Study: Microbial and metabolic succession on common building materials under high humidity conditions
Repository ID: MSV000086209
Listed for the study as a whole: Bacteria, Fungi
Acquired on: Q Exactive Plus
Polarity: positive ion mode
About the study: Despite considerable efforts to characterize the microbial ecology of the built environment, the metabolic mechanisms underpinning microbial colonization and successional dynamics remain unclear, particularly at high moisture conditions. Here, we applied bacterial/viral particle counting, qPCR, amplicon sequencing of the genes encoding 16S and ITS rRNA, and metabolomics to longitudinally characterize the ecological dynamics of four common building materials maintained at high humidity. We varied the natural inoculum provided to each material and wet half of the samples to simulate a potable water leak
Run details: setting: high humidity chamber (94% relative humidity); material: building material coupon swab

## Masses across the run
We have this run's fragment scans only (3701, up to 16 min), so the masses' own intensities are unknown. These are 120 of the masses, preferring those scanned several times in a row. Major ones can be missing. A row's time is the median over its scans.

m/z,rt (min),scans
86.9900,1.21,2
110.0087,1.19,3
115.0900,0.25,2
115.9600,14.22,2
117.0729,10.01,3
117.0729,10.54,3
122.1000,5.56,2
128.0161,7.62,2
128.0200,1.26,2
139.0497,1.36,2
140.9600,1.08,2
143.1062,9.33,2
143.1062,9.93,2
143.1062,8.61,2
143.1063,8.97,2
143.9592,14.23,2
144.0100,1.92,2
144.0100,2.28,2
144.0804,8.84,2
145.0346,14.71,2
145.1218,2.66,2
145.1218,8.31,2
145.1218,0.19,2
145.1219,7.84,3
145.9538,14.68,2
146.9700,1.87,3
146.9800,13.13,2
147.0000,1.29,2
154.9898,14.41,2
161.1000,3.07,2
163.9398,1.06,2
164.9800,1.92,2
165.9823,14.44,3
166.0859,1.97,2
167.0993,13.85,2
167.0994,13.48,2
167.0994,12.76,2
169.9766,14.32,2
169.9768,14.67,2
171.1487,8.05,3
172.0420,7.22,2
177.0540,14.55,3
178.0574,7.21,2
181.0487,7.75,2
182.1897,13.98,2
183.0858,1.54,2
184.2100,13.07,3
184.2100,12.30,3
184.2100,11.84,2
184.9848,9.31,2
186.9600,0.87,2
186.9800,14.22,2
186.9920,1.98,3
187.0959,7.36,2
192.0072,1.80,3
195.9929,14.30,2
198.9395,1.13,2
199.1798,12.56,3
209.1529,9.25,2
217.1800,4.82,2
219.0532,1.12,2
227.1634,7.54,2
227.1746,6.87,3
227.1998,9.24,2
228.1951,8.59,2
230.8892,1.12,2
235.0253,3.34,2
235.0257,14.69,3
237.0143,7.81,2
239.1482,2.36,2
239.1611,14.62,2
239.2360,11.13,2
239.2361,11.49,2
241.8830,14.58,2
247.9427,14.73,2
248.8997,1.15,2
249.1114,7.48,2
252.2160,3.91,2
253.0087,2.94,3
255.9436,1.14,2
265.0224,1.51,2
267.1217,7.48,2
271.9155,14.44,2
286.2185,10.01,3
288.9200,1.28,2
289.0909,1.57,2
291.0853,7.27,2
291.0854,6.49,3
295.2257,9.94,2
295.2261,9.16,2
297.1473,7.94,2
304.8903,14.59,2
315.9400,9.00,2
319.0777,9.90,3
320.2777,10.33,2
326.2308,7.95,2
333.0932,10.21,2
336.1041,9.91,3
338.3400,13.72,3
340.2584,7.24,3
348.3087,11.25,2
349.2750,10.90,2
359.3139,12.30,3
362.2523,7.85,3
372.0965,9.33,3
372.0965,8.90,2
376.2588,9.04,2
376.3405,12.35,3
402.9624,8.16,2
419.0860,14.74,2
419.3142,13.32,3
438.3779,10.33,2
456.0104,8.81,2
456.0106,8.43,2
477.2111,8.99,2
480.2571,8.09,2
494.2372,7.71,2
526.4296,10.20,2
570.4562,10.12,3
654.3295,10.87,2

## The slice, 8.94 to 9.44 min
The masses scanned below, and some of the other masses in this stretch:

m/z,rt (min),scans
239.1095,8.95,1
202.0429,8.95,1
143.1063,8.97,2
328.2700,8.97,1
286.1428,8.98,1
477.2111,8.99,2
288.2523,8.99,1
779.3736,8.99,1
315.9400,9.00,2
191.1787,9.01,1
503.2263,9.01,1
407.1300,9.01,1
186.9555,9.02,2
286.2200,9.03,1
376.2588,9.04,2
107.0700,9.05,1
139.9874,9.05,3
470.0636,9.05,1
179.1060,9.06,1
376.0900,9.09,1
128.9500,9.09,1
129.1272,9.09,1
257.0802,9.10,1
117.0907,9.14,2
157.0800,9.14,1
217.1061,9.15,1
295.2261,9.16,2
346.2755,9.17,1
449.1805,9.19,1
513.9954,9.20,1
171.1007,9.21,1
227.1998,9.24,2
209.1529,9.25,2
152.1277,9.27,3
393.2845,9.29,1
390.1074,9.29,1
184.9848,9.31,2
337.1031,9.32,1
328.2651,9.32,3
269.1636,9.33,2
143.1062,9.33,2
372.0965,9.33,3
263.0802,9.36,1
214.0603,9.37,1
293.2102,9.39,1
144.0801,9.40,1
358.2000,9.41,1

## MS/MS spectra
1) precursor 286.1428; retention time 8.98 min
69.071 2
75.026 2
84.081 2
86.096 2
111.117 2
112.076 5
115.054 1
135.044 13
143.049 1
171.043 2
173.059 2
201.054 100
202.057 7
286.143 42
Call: Level 2: Piperine | C17H19NO3 | [M+H]+ | C(C=Cc1ccc2c(c1)OCO2)=CC(=O)N1CCCCC1.
Peak assignments: 84.081 C5H10N+ tetrahydropyridinium (piperidine type) | 86.096 C5H12N+ (*N1CCCCC1) | 112.076 C6H10NO+ (*C(=O)N1CCCCC1) | 115.054 C9H7+ | 135.044 C8H7O2+ | 143.049 C10H7O+ | 171.043 C11H7O2+ | 173.059 C11H9O2+ (*C=CC=Cc1ccc2c(c1)OCO2) | 201.054 C12H9O3+ (*C(=O)C=CC=Cc1ccc2c(c1)OCO2) | 286.143 C17H20NO3+ (precursor)

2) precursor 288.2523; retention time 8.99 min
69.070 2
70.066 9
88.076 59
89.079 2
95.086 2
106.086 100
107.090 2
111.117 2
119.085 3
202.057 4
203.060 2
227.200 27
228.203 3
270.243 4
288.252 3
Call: Putatively Lauryl diethanolamide (C16H33NO3, [M+H]+): CCCCCCCCCCCC(=O)N(CCO)CCO Chain, branch and double-bond positions are not determined. Class: Lipids and lipid-like molecules > Fatty Acyls.
Peak assignments: 70.066 C4H8N+ | 88.076 C4H10NO+ | 106.086 C4H12NO2+ | 227.200 C14H27O2+ | 270.243 C16H32NO2+ | 288.252 C16H34NO3+ (precursor)

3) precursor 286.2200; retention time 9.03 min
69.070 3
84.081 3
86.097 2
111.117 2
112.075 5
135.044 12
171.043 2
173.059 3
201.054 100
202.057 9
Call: Ion formula probably C12H32NO6+. This ion alone may not settle the call. Some main peaks are unassigned, so the spectrum may be mixed.

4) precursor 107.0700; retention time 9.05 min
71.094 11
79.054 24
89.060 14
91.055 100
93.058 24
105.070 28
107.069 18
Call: The ion is C4H11O3+. Some main peaks are unassigned, so the spectrum may be mixed.

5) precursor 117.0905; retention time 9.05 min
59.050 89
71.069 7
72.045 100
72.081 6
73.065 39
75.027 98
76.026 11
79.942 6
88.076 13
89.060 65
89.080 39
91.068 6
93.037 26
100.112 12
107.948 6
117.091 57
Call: The ion is C6H13O2+. May be an in-source fragment. Some main peaks are unassigned, so the spectrum may be mixed.

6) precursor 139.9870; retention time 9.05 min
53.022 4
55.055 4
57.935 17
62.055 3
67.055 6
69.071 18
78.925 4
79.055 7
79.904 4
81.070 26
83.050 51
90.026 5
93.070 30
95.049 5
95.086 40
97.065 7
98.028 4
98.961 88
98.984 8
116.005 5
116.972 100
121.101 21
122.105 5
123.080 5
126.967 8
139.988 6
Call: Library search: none. No confident formula.

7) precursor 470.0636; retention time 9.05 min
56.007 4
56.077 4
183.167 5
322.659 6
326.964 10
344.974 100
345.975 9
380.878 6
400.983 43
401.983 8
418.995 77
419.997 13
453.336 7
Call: Likely inorganic or metal-containing ion.

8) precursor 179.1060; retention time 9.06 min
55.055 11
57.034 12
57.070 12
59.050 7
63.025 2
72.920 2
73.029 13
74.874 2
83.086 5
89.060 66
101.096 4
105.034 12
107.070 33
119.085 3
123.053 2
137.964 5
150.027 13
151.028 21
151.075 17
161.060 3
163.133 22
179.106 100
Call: The ion is C11H15O2+. May be an in-source fragment.
Peak assignments: 55.055 C4H7+ | 57.034 C3H5O+ | 57.070 C4H9+ | 59.050 C3H7O+ | 73.029 C3H5O2+ | 83.086 C6H11+ | 105.034 C7H5O+ | 119.085 C9H11+ | 151.075 C9H11O2+ | 179.106 C11H15O2+ (precursor)

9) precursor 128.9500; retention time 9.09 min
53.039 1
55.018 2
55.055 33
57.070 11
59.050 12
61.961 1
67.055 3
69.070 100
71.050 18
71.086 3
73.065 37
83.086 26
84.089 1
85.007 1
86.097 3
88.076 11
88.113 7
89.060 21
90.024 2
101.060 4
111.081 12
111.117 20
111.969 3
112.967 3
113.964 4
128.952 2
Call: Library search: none. No confident formula.

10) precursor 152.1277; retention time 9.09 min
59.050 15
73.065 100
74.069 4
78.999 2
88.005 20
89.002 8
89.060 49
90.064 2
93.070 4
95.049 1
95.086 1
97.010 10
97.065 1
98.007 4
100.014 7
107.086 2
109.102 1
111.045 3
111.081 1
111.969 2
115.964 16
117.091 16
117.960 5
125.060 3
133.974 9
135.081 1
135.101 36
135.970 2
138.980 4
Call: Tentatively 2-(2-Ethoxyethoxy)ethanol, CCOCCOCCO (C6H14O3, [M+NH4]+). Likely class: Organooxygen compounds.
Peak assignments: 59.050 C3H7O+ | 73.065 C4H9O+ | 89.060 C4H9O2+ | 117.091 C6H13O2+ | 135.101 C6H15O3+
Ranked candidates for C6H14O3 [M+NH4]+: 2-(2-Ethoxyethoxy)ethanol, CCOCCOCCO (0.65) | other (0.35)

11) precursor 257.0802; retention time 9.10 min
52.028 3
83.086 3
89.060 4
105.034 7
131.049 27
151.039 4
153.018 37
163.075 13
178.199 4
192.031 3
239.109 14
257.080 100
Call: Likely Pinocembrin, O=C1CC(c2ccccc2)Oc2cc(O)cc(O)c21 (C15H12O4, [M+H]+). Likely class: Flavonoids.
Peak assignments: 105.034 C7H5O+ benzoyl | 131.049 C9H7O+ | 151.039 C8H7O3+ | 153.018 C7H5O4+ | 257.080 C15H13O4+ (precursor)
Ranked candidates for C15H12O4 [M+H]+: Pinocembrin, O=C1CC(c2ccccc2)Oc2cc(O)cc(O)c21 (0.77) | Pinocembrin chalcone, O=C(C=Cc1ccccc1)c1c(O)cc(O)cc1O (0.06) | other (0.17)

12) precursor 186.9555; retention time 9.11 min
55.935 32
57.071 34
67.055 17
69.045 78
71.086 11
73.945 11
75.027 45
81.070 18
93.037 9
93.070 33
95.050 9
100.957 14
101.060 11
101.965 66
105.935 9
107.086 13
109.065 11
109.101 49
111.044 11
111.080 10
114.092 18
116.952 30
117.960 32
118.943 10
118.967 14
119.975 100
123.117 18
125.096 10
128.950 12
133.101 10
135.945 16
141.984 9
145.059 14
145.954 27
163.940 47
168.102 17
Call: Likely inorganic or metal-containing ion. A better scan would help confirm this.

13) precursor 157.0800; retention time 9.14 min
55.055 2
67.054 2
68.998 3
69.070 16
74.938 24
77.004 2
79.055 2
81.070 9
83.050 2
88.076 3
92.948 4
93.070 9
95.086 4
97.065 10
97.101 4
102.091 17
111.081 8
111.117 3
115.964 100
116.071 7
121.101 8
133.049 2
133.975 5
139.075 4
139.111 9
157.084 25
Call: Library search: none. No confident formula. Fragments with one fitting formula: 93.070 C7H9+, 81.070 C6H9+, 69.070 C5H9+.

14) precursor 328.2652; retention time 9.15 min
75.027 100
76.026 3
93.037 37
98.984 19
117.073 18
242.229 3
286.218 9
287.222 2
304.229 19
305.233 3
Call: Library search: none. Ranked ion formulas (unconfirmed): C19H38NOS+ 0.12.

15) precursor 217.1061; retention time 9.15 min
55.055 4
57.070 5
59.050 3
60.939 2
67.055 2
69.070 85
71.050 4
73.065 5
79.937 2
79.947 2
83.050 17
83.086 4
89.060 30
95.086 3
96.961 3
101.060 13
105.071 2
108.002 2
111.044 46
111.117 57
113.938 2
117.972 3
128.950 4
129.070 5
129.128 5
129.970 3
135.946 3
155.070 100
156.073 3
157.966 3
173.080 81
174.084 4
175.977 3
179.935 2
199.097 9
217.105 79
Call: C10H17O5+; most likely C10H16O5 as [M+H]+. No structure assigned.
Peak assignments: 57.070 C4H9+ | 69.070 C5H9+ | 73.065 C4H9O+ | 83.050 C5H7O+ | 89.060 C4H9O2+ | 101.060 C5H9O2+ | 111.044 C6H7O2+ | 111.117 C8H15+ | 129.128 C8H17O+ | 155.070 C8H11O3+ | 173.080 C8H13O4+ | 199.097 C10H15O4+ | 217.105 C10H17O5+ (precursor)

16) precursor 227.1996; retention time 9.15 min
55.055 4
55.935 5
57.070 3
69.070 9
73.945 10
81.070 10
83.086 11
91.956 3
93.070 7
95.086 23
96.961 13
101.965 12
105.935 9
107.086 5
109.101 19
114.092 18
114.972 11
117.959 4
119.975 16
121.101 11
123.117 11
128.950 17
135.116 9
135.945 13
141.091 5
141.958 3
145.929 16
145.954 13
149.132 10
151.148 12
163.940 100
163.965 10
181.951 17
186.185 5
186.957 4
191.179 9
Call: Ion formula probably C14H27O2+. Some main peaks are unassigned, so the spectrum may be mixed.

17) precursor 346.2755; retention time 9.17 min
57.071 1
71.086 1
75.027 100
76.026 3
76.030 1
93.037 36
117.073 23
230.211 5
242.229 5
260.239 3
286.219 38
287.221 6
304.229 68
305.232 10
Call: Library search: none. Ranked ion formulas (unconfirmed): C19H40NO2S+ 0.11. Neutral losses: C3H6 to 304.229.

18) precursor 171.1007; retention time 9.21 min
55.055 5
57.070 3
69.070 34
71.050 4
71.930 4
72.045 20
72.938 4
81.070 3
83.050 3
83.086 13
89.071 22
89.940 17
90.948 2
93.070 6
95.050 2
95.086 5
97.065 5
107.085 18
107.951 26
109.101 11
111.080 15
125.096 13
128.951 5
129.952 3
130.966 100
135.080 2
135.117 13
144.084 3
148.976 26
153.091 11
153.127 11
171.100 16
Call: The ion is C9H15O3+. A better scan would help confirm this. Some main peaks are unassigned, so the spectrum may be mixed.

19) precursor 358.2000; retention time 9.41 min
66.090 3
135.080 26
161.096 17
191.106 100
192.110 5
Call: C21H24O4, seen as [M+NH4]+; assigned to Bisphenol A diglycidyl ether, CC(C)(c1ccc(OCC2CO2)cc1)c1ccc(OCC2CO2)cc1. Likely class: Benzene and substituted derivatives.
Peak assignments: 135.080 C9H11O+ | 161.096 C11H13O+ | 191.106 C12H15O2+ (*C(C)(C)c1ccc(OCC2CO2)cc1)
Ranked candidates for C21H24O4 [M+NH4]+: Bisphenol A diglycidyl ether, CC(C)(c1ccc(OCC2CO2)cc1)c1ccc(OCC2CO2)cc1 (0.90) | other (0.10)

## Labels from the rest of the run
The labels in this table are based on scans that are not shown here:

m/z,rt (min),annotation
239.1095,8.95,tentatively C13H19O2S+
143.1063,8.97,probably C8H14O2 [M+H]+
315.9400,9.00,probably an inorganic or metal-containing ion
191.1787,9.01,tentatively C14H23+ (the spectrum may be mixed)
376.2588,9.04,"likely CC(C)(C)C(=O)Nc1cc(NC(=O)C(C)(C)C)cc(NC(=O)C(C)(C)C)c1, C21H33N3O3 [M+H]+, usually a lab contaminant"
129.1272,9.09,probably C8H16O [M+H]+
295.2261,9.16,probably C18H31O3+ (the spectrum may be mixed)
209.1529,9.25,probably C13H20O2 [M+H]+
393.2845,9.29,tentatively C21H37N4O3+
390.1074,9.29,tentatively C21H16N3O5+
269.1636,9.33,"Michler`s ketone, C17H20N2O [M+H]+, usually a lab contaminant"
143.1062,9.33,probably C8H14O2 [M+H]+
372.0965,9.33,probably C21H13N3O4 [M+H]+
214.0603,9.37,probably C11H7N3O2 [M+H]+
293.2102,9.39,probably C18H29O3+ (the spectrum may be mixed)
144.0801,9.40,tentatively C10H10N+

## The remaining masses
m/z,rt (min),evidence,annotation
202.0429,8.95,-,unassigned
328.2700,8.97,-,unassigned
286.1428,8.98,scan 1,"putatively Piperine, C17H19NO3 [M+H]+"
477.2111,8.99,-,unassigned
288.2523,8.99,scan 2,"putatively Lauryl diethanolamide or an isomer, C16H33NO3 [M+H]+, usually a lab contaminant"
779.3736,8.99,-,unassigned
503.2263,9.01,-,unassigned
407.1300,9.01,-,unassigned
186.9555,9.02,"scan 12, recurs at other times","probably an inorganic or metal-containing ion (perhaps background, or a peak's tail)"
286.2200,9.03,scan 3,tentatively C12H32NO6+ (the spectrum may be mixed)
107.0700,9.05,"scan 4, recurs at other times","probably C4H11O3+ (the spectrum may be mixed) (perhaps background, or a peak's tail)"
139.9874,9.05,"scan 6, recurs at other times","unassigned (perhaps background, or a peak's tail)"
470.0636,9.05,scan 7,probably an inorganic or metal-containing ion
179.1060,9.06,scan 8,C11H15O2+
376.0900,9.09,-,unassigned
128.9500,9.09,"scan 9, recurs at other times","unassigned (perhaps background, or a peak's tail)"
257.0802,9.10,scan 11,"likely Pinocembrin, C15H12O4 [M+H]+"
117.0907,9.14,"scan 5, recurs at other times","probably C6H13O2+ (the spectrum may be mixed) (perhaps background, or a peak's tail)"
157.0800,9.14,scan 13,unassigned
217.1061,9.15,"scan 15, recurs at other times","probably C10H16O5 [M+H]+ (perhaps background, or a peak's tail)"
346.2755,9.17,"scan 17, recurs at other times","unassigned (perhaps background, or a peak's tail)"
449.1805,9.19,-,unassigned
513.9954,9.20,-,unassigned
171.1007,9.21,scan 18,probably C9H15O3+ (the spectrum may be mixed)
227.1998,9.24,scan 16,tentatively C14H27O2+ (the spectrum may be mixed)
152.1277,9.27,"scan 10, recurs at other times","tentatively 2-(2-Ethoxyethoxy)ethanol, C6H14O3 [M+NH4]+, usually a lab contaminant (perhaps background, or a peak's tail)"
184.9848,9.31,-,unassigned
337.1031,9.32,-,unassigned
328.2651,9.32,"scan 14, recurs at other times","unassigned (perhaps background, or a peak's tail)"
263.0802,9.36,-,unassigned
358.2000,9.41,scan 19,"Bisphenol A diglycidyl ether, C21H24O4 [M+NH4]+, usually a lab contaminant"